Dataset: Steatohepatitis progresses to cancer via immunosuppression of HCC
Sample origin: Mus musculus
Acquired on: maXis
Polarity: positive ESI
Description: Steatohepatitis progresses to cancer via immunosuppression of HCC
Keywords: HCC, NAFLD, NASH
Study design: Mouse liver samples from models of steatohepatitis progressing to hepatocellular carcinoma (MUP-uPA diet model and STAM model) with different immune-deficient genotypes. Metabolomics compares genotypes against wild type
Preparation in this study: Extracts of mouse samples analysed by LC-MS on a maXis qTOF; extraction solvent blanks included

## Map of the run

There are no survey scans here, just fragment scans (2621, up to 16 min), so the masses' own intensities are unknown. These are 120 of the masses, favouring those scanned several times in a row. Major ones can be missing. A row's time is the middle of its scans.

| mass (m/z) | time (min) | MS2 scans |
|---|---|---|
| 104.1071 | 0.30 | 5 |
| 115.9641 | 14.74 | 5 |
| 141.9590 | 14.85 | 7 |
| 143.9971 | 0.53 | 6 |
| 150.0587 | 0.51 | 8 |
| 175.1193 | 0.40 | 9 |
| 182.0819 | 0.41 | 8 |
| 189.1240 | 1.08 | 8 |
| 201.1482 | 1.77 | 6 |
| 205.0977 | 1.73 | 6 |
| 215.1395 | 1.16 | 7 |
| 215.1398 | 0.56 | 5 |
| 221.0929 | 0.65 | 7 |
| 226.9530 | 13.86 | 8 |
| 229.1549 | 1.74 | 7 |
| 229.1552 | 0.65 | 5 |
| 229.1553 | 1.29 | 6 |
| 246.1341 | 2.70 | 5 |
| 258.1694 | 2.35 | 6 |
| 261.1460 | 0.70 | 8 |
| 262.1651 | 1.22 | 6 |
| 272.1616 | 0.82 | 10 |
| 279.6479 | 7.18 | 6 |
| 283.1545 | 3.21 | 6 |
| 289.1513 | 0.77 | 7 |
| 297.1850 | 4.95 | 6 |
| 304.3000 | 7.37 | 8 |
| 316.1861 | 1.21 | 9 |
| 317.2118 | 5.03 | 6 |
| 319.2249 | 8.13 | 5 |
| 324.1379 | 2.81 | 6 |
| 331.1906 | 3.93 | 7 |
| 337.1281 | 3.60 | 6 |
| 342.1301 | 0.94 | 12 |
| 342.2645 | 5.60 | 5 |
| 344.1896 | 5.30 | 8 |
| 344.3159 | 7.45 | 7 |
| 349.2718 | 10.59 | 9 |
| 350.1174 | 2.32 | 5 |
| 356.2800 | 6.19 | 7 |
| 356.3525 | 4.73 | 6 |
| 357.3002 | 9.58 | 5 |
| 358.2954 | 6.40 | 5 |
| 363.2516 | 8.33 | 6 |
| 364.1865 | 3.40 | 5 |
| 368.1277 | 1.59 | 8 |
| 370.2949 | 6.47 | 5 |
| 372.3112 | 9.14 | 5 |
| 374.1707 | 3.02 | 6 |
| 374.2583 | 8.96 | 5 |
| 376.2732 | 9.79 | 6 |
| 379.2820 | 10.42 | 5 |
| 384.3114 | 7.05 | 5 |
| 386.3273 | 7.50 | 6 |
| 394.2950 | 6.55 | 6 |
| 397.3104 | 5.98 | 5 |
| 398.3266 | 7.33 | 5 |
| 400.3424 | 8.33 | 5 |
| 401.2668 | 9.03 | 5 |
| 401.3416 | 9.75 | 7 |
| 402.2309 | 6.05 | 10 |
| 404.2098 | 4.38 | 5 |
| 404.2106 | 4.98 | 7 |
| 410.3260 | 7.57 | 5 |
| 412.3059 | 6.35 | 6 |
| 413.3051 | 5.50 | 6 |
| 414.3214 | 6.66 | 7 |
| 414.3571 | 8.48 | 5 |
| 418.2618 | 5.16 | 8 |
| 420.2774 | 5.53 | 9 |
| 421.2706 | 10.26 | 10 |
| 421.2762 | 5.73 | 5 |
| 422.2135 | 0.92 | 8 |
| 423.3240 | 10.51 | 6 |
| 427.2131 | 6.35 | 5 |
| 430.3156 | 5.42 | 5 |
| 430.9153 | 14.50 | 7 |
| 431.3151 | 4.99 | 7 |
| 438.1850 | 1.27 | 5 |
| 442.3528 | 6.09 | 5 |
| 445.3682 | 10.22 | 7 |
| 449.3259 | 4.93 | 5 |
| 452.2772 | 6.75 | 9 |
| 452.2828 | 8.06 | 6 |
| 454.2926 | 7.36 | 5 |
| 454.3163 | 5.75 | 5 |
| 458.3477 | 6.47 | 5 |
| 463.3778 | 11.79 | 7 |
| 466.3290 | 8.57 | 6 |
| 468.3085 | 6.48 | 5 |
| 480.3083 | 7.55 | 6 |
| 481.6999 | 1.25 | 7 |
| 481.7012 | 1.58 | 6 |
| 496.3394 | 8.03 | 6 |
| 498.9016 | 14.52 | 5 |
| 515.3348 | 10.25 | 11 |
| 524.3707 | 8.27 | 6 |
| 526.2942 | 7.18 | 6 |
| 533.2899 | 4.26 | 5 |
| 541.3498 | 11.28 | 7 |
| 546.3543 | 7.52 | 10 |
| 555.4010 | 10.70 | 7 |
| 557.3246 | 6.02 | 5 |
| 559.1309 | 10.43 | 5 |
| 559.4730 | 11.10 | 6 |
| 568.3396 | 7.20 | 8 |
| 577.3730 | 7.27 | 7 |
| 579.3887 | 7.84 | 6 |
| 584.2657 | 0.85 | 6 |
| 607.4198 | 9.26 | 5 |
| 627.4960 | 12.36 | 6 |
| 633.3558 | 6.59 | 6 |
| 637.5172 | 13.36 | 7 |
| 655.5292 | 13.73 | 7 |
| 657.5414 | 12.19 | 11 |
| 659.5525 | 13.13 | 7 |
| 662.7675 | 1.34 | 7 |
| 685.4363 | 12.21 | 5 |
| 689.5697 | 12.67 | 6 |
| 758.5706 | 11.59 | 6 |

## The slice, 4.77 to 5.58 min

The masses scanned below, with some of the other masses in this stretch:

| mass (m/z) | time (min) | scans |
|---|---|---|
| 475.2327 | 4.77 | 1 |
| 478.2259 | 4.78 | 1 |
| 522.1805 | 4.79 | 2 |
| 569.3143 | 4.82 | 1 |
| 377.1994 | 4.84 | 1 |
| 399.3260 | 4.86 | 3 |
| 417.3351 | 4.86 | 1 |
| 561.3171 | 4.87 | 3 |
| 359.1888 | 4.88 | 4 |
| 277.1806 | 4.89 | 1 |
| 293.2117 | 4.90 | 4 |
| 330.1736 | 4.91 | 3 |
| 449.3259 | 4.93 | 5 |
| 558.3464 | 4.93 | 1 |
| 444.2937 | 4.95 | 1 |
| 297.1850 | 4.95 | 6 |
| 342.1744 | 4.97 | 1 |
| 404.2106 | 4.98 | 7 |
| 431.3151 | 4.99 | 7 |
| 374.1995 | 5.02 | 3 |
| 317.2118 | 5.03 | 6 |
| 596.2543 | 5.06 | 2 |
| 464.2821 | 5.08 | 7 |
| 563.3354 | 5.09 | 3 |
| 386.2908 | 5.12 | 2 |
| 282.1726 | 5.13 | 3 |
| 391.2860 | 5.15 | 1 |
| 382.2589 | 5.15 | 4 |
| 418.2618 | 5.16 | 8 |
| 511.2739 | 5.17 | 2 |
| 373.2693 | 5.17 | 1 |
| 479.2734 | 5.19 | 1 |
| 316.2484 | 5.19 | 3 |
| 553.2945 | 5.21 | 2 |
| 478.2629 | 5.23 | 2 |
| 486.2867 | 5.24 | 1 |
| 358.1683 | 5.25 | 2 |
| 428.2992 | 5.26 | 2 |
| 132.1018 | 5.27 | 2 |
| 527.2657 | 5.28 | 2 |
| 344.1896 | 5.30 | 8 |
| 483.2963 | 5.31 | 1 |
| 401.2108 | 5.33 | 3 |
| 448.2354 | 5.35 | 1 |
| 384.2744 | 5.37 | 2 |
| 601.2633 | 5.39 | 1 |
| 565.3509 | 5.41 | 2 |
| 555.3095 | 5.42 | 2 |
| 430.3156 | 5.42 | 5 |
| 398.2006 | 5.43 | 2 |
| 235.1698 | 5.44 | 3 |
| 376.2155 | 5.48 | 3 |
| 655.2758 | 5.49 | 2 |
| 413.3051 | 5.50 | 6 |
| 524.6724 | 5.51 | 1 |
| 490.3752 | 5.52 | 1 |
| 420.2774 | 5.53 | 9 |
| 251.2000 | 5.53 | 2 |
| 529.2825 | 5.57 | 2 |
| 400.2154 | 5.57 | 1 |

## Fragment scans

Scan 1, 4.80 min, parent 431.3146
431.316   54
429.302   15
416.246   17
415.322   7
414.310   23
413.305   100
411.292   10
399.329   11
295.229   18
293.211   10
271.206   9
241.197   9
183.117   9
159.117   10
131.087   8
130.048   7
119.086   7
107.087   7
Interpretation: Composition C27H43O4+; not identified further.
Annotated peaks: 119.086 = C9H11+; 131.087 = C10H11+; 159.117 = C12H15+; 183.117 = C14H15+; 241.197 = C18H25+ loss of C9H18O4; 271.206 = C19H27O+ loss of C8H16O3; 293.211 = C18H29O3+ loss of C9H14O; 295.229 = C18H31O3+ loss of C9H12O; 413.305 = C27H41O3+ loss of H2O; 431.316 = C27H43O4+ precursor

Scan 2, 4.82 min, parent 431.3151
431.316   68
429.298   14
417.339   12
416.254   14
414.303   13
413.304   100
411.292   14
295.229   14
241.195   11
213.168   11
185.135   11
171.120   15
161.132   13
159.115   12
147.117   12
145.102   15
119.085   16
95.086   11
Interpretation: Composition C27H43O4+; not identified further.
Annotated peaks: 95.086 = C7H11+; 119.085 = C9H11+; 145.102 = C11H13+; 147.117 = C11H15+; 159.115 = C12H15+; 161.132 = C12H17+; 241.195 = C18H25+ loss of C9H18O4; 295.229 = C18H31O3+ loss of C9H12O; 413.304 = C27H41O3+ loss of H2O; 431.316 = C27H43O4+ precursor

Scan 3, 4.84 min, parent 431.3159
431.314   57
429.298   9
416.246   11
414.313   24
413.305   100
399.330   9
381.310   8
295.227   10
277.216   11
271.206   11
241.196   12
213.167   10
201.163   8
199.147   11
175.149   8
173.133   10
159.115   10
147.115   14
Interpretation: Composition C27H43O4+; not identified further. Likely class: Steroids and steroid derivatives.
Annotated peaks: 147.115 = C11H15+; 159.115 = C12H15+; 173.133 = C13H17+; 175.149 = C13H19+; 199.147 = C15H19+; 201.163 = C15H21+; 241.196 = C18H25+ loss of C9H18O4; 271.206 = C19H27O+ loss of C8H16O3; 277.216 = C18H29O2+ loss of C9H14O2; 295.227 = C18H31O3+ loss of C9H12O; 413.305 = C27H41O3+ loss of H2O; 431.314 = C27H43O4+ precursor

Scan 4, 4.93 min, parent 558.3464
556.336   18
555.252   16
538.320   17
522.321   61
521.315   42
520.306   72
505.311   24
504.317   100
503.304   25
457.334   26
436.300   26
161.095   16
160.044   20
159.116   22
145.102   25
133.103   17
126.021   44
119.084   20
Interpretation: Mass differences fit 2 H2O to 522.321, 3 H2O to 504.317.

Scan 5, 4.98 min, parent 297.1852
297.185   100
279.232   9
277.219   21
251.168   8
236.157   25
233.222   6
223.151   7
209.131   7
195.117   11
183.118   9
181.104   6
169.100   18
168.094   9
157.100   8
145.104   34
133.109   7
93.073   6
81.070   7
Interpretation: Composition C20H25O2+; not identified further. A better scan would help confirm this.

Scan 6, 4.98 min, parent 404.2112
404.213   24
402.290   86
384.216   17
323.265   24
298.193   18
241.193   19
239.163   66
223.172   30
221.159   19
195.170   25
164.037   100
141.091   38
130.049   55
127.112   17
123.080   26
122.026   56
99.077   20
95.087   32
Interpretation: Ion formula probably C19H34NO6S+. A better scan would help confirm this.
Annotated peaks: 95.087 = C7H11+; 122.026 = C3H8NO2S+; 123.080 = C8H11O+; 127.112 = C8H15O+; 130.049 = C5H8NO3+; 141.091 = C8H13O2+; 164.037 = C5H10NO3S+; 239.163 = C14H23O3+ loss of C5H11NO3S; 241.193 = C18H25+; 404.213 = C19H34NO6S+ precursor

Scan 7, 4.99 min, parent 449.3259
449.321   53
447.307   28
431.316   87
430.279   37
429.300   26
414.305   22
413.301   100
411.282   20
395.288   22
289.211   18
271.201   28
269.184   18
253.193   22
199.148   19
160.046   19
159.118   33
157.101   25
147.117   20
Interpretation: Composition C27H45O5+; not identified further.

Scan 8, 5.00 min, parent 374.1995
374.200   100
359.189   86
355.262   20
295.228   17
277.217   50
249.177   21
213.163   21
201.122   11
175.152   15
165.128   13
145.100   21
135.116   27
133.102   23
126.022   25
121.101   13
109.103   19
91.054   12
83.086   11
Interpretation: Ion formula probably C18H32NO5S+. A better scan would help confirm this.
Annotated peaks: 83.086 = C6H11+; 91.054 = C7H7+; 121.101 = C9H13+; 126.022 = C2H8NO3S+; 133.102 = C10H13+; 135.116 = C10H15+; 145.100 = C11H13+; 165.128 = C11H17O+; 175.152 = C10H23S+ loss of C8H9NO5; 213.163 = C16H21+; 277.217 = C18H29O2+ loss of H3NO3S; 295.228 = C18H31O3+ loss of HNO2S; 374.200 = C18H32NO5S+ precursor

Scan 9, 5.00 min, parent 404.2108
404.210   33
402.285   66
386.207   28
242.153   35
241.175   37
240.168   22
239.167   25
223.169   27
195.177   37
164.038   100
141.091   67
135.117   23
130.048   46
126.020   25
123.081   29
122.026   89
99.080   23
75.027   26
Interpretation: Ion formula probably C19H34NO6S+.
Annotated peaks: 75.027 = C3H7S+; 99.080 = C6H11O+; 122.026 = C3H8NO2S+; 123.081 = C8H11O+; 126.020 = C5H4NO3+; 130.048 = C5H8NO3+; 135.117 = C10H15+; 141.091 = C8H13O2+; 164.038 = C5H10NO3S+; 223.169 = C14H23O2+ loss of C5H11NO4S; 242.153 = C16H20NO+; 404.210 = C19H34NO6S+ precursor

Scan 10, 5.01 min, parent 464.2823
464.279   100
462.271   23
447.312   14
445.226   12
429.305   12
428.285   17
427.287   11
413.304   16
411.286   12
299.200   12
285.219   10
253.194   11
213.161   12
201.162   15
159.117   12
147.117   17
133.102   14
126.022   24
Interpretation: Ion formula probably C26H42NO4S+. A better scan would help confirm this.
Annotated peaks: 126.022 = C2H8NO3S+; 133.102 = C10H13+; 147.117 = C11H15+; 159.117 = C12H15+; 201.162 = C15H21+; 253.194 = C19H25+; 285.219 = C20H29O+ loss of C6H13NO3S; 299.200 = C20H27O2+ loss of C6H15NO2S; 464.279 = C26H42NO4S+ precursor

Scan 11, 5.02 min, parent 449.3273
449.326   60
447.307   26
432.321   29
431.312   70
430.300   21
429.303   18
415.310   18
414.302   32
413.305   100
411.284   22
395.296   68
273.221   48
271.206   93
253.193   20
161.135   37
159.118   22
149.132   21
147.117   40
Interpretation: Composition C27H45O5+; not identified further.
Ranked candidates: 7% CC(CCC(O)C(C)C1C(O)CC2C3C(O)CC4CC(O)CCC4(C)C3CCC21C)C(=O)O as [M+H-H2O]+; 5% CC1CCC2(OC1)OC1CC3C4CC(O)C5CC(O)CCC5(C)C4CCC3(C)C1C2(C)O as [M+H]+; 88% none of these
Annotated peaks: 147.117 = C11H15+; 149.132 = C11H17+; 159.118 = C12H15+; 271.206 = C19H27O+ loss of C8H18O4; 273.221 = C19H29O+ loss of C8H16O4; 395.296 = C27H39O2+ loss of 3 H2O; 413.305 = C27H41O3+ loss of 2 H2O; 431.312 = C27H43O4+ loss of H2O; 449.326 = C27H45O5+ precursor

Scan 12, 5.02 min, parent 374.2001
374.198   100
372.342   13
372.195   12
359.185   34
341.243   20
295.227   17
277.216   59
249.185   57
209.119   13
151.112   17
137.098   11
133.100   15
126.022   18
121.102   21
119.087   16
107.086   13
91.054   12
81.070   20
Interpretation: Ion formula probably C18H32NO5S+. A better scan would help confirm this.
Annotated peaks: 81.070 = C6H9+; 91.054 = C7H7+; 107.086 = C8H11+; 119.087 = C9H11+; 121.102 = C9H13+; 126.022 = C2H8NO3S+; 133.100 = C10H13+; 151.112 = C10H15O+; 277.216 = C18H29O2+ loss of H3NO3S; 295.227 = C18H31O3+ loss of HNO2S; 374.198 = C18H32NO5S+ precursor

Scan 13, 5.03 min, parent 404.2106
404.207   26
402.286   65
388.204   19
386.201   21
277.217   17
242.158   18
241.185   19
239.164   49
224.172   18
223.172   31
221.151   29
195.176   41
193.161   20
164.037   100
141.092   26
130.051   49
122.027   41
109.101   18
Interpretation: Ion formula probably C19H34NO6S+. A better scan would help confirm this.
Annotated peaks: 109.101 = C8H13+; 122.027 = C3H8NO2S+; 130.051 = C5H8NO3+; 141.092 = C8H13O2+; 164.037 = C5H10NO3S+; 195.176 = C13H23O+; 239.164 = C14H23O3+ loss of C5H11NO3S; 242.158 = C13H24NOS+ loss of C6H10O5; 386.201 = C19H32NO5S+ loss of H2O; 404.207 = C19H34NO6S+ precursor

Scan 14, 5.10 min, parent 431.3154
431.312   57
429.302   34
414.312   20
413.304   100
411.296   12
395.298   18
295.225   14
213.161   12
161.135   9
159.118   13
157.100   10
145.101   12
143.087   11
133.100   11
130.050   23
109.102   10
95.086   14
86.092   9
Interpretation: Composition C27H43O4+; not identified further.
Annotated peaks: 95.086 = C7H11+; 109.102 = C8H13+; 133.100 = C10H13+; 143.087 = C11H11+; 145.101 = C11H13+; 157.100 = C12H13+; 159.118 = C12H15+; 295.225 = C18H31O3+ loss of C9H12O; 395.298 = C27H39O2+ loss of 2 H2O; 413.304 = C27H41O3+ loss of H2O; 431.312 = C27H43O4+ precursor

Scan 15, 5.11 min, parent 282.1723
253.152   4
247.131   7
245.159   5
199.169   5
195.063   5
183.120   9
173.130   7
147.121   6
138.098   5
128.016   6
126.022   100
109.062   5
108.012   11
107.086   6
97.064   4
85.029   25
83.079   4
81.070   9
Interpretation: Ion formula probably C12H28NO4S+. A better scan would help confirm this.
Annotated peaks: 81.070 = C6H9+; 85.029 = C4H5O2+; 97.064 = C6H9O+; 107.086 = C8H11+; 108.012 = C2H6NO2S+ loss of C10H22O2; 126.022 = C2H8NO3S+ loss of C10H20O; 128.016 = C5H6NOS+; 147.121 = C8H19S+ loss of C4H9NO4; 183.120 = C11H19S+; 199.169 = C12H23O2+

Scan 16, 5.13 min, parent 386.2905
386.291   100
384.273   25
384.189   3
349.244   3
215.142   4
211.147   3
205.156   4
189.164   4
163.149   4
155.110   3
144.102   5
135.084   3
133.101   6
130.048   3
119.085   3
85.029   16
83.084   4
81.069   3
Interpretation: Lipid: CAR 14:1;O (C21H39NO5, [M+H]+).
Annotated peaks: 81.069 = C6H9+; 83.084 = C6H11+; 85.029 = C4H5O2+; 119.085 = C9H11+; 130.048 = C5H8NO3+; 133.101 = C10H13+; 144.102 = C7H14NO2+; 163.149 = C12H19+; 189.164 = C14H21+; 211.147 = C16H19+; 386.291 = C21H40NO5+ precursor

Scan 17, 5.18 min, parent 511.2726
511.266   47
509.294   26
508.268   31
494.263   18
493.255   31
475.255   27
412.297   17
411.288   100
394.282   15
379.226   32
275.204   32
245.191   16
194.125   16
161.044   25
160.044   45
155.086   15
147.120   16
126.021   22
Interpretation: Mass differences fit 2 H2O to 475.255, C5H8O4 to 379.226. Small ions: 155.086 C12H11+.

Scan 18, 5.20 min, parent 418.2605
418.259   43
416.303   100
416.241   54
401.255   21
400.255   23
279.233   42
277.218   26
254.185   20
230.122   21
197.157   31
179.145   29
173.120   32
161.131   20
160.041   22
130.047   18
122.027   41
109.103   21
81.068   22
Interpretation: Ion formula probably C21H40NO5S+. A better scan would help confirm this.
Annotated peaks: 109.103 = C8H13+; 122.027 = C3H8NO2S+; 160.041 = C6H10NO2S+; 161.131 = C12H17+; 230.122 = C11H20NO2S+ loss of C10H20O3; 279.233 = C18H31O2+ loss of C3H9NO3S; 400.255 = C21H38NO4S+ loss of H2O; 418.259 = C21H40NO5S+ precursor

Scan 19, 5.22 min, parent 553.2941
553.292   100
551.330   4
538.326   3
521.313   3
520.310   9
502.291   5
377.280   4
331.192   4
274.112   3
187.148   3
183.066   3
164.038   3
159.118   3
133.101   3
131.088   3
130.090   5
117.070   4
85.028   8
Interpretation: Small ions: 117.070 C9H9+.

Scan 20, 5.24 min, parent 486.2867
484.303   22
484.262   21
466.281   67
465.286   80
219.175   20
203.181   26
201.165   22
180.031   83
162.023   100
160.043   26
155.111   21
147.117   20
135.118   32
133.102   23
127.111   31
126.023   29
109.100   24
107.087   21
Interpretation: Ion formula probably C25H44NO6S+. A better scan would help confirm this.
Annotated peaks: 107.087 = C8H11+; 109.100 = C8H13+; 127.111 = C8H15O+; 133.102 = C10H13+; 135.118 = C10H15+; 147.117 = C11H15+; 160.043 = C6H10NO2S+; 162.023 = C5H8NO3S+; 180.031 = C5H10NO4S+; 219.175 = C15H23O+

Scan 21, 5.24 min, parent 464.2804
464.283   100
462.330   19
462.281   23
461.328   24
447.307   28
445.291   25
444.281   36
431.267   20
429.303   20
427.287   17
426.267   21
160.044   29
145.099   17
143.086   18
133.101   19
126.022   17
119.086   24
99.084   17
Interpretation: Ion formula probably C26H42NO4S+. A better scan would help confirm this.

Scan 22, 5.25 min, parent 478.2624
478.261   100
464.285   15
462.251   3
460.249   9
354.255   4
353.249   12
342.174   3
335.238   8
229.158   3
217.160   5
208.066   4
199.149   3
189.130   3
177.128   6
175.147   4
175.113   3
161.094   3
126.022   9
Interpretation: Ion formula probably C26H40NO5S+. Likely class: Steroids and steroid derivatives.
Annotated peaks: 126.022 = C2H8NO3S+; 175.113 = C12H15O+; 175.147 = C13H19+; 177.128 = C12H17O+; 189.130 = C10H21OS+; 199.149 = C15H19+; 229.158 = C16H21O+; 342.174 = C17H28NO4S+ loss of C9H12O; 460.249 = C26H38NO4S+ loss of H2O; 478.261 = C26H40NO5S+ precursor

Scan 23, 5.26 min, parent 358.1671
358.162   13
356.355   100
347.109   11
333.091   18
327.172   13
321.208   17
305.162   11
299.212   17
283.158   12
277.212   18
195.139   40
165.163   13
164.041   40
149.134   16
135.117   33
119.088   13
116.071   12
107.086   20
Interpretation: Small ions: 149.134 C11H17+, 135.117 C10H15+, 116.071 C5H10NO2+, 107.086 C8H11+.

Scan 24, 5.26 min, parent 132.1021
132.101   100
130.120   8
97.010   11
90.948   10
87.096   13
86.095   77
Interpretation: Ion C6H14NO2+, likely [M+H]+ of C6H13NO2; structure open. Likely class: Carboxylic acids and derivatives.
Ranked candidates for C6H13NO2 [M+H]+: 34% Leucine, CC(C)CC(N)C(=O)O; 66% none of these
Annotated peaks: 86.095 = C5H12N+ loss of CH2O2; 132.101 = C6H14NO2+ precursor

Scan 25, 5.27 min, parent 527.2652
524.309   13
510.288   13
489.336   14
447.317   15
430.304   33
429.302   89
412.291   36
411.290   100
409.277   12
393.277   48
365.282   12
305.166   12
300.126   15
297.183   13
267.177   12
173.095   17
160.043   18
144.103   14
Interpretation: Ion formula probably C27H43O8S+. A better scan would help confirm this.
Annotated peaks: 173.095 = C12H13O+; 297.183 = C20H25O2+; 365.282 = C26H37O+; 411.290 = C24H43O3S+ loss of C3O5; 429.302 = C27H41O4+ loss of H2O4S

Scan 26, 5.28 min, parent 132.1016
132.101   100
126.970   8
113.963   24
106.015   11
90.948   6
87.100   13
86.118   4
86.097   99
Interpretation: Tentatively Leucine, CC(C)CC(N)C(=O)O or a related isomer (C6H13NO2, [M+H]+). Likely class: Carboxylic acids and derivatives. A better scan would help confirm this.
Annotated peaks: 86.097 = C5H12N+ loss of CH2O2; 132.101 = C6H14NO2+ precursor

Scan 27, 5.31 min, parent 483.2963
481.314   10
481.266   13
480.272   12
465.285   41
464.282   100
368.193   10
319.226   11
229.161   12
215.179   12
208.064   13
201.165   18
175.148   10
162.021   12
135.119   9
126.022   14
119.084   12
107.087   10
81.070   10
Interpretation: Tentative formulas, best first: C27H39N4O4+, score 0.22. Small ions: 107.087 C8H11+, 81.070 C6H9+.

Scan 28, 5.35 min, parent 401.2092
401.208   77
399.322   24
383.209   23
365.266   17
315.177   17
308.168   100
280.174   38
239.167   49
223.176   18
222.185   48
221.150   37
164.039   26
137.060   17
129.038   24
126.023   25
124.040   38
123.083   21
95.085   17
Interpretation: Ion C19H33N2O5S+, likely [M+H]+ of C19H32N2O5S; structure open. A better scan would help confirm this.
Annotated peaks: 95.085 = C7H11+; 124.040 = C6H6NO2+; 126.023 = C2H8NO3S+; 129.038 = C6H9OS+; 137.060 = C8H9O2+; 164.039 = C5H10NO3S+; 221.150 = C9H21N2O4+ loss of C10H12OS; 222.185 = C14H24NO+ loss of C5H9NO4S; 280.174 = C16H26NOS+ loss of C3H7NO4; 308.168 = C17H26NO2S+ loss of C2H7NO3; 315.177 = C15H27N2O3S+ loss of C4H6O2; 401.208 = C19H33N2O5S+ precursor

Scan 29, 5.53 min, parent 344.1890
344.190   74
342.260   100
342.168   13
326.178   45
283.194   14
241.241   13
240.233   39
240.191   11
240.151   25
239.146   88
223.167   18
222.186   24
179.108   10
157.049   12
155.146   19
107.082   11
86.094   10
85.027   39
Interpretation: Ion C17H30NO4S+, likely [M+H]+ of C17H29NO4S; structure open. A better scan would help confirm this.
Annotated peaks: 85.027 = C4H5O2+; 157.049 = C7H9O4+ loss of C10H21NS; 179.108 = C11H15O2+ loss of C6H15NO2S; 222.186 = C14H24NO+ loss of C3H6O3S; 223.167 = C14H23O2+ loss of C3H7NO2S; 239.146 = C14H23OS+ loss of C3H7NO3; 240.233 = C15H30NO+ loss of C2O3S; 326.178 = C17H28NO3S+ loss of H2O; 344.190 = C17H30NO4S+ precursor

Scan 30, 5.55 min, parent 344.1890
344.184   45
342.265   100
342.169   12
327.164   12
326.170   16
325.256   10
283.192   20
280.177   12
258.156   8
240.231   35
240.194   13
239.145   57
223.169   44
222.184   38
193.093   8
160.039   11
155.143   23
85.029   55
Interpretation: Ion C17H30NO4S+, likely [M+H]+ of C17H29NO4S; structure open. A better scan would help confirm this.
Annotated peaks: 85.029 = C4H5O2+; 155.143 = C10H19O+ loss of C7H11NO3S; 160.039 = C9H6NO2+; 222.184 = C14H24NO+ loss of C3H6O3S; 223.169 = C14H23O2+ loss of C3H7NO2S; 240.194 = C14H26NO2+ loss of C3H4O2S; 240.231 = C15H30NO+ loss of C2O3S; 283.192 = C16H27O4+ loss of CH3NS; 327.164 = C17H27O4S+ loss of NH3

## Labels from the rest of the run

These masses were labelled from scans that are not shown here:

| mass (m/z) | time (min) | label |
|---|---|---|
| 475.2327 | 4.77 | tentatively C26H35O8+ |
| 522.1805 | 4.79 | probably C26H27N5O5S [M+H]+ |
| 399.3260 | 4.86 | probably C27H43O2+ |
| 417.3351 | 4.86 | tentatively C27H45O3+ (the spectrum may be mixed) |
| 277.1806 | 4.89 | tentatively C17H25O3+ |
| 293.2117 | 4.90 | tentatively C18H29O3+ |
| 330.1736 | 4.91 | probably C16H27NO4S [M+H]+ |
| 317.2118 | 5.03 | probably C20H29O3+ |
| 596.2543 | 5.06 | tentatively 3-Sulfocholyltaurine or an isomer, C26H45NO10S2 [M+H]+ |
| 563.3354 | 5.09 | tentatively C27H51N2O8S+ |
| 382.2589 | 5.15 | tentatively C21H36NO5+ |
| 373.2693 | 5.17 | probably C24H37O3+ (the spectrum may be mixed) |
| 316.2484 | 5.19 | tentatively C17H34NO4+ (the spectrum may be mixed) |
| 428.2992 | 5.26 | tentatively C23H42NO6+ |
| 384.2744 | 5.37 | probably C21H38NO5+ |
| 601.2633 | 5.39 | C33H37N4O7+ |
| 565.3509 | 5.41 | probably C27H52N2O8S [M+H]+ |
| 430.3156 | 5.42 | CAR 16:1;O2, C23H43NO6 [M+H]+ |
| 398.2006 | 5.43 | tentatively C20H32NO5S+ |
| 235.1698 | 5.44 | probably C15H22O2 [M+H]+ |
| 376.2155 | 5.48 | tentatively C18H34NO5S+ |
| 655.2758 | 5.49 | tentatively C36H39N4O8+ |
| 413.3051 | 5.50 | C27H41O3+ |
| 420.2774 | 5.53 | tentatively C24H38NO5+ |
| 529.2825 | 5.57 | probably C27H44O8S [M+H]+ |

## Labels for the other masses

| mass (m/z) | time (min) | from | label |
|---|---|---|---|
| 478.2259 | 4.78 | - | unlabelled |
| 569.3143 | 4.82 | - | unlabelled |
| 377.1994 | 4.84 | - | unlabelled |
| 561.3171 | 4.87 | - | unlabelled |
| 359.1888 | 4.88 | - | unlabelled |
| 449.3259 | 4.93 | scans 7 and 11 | probably C27H45O5+ |
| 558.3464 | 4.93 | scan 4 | unlabelled |
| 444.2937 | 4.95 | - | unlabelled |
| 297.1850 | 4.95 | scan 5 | probably C20H25O2+ |
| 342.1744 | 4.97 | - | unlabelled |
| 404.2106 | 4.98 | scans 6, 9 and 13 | tentatively C19H34NO6S+ |
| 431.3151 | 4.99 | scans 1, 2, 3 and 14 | C27H43O4+ |
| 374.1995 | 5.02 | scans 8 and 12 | tentatively C18H32NO5S+ |
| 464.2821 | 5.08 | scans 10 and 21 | tentatively C26H42NO4S+ |
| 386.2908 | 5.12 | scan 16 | CAR 14:1;O, C21H39NO5 [M+H]+ |
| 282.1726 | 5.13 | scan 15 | tentatively C12H28NO4S+ |
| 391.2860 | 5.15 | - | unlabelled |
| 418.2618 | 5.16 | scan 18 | tentatively C21H40NO5S+ |
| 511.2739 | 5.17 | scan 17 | unlabelled |
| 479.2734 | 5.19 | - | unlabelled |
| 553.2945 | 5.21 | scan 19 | unlabelled |
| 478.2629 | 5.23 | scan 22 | tentatively C26H40NO5S+ |
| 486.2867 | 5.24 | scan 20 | tentatively C25H44NO6S+ |
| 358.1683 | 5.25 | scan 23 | unlabelled |
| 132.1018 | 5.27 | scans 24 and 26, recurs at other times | tentatively Leucine or an isomer, C6H13NO2 [M+H]+ (perhaps background, or a peak's tail) |
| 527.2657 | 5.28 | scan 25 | tentatively C27H43O8S+ |
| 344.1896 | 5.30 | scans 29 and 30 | probably C17H29NO4S [M+H]+ |
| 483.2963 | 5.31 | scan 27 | unlabelled |
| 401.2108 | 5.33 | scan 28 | probably C19H32N2O5S [M+H]+ |
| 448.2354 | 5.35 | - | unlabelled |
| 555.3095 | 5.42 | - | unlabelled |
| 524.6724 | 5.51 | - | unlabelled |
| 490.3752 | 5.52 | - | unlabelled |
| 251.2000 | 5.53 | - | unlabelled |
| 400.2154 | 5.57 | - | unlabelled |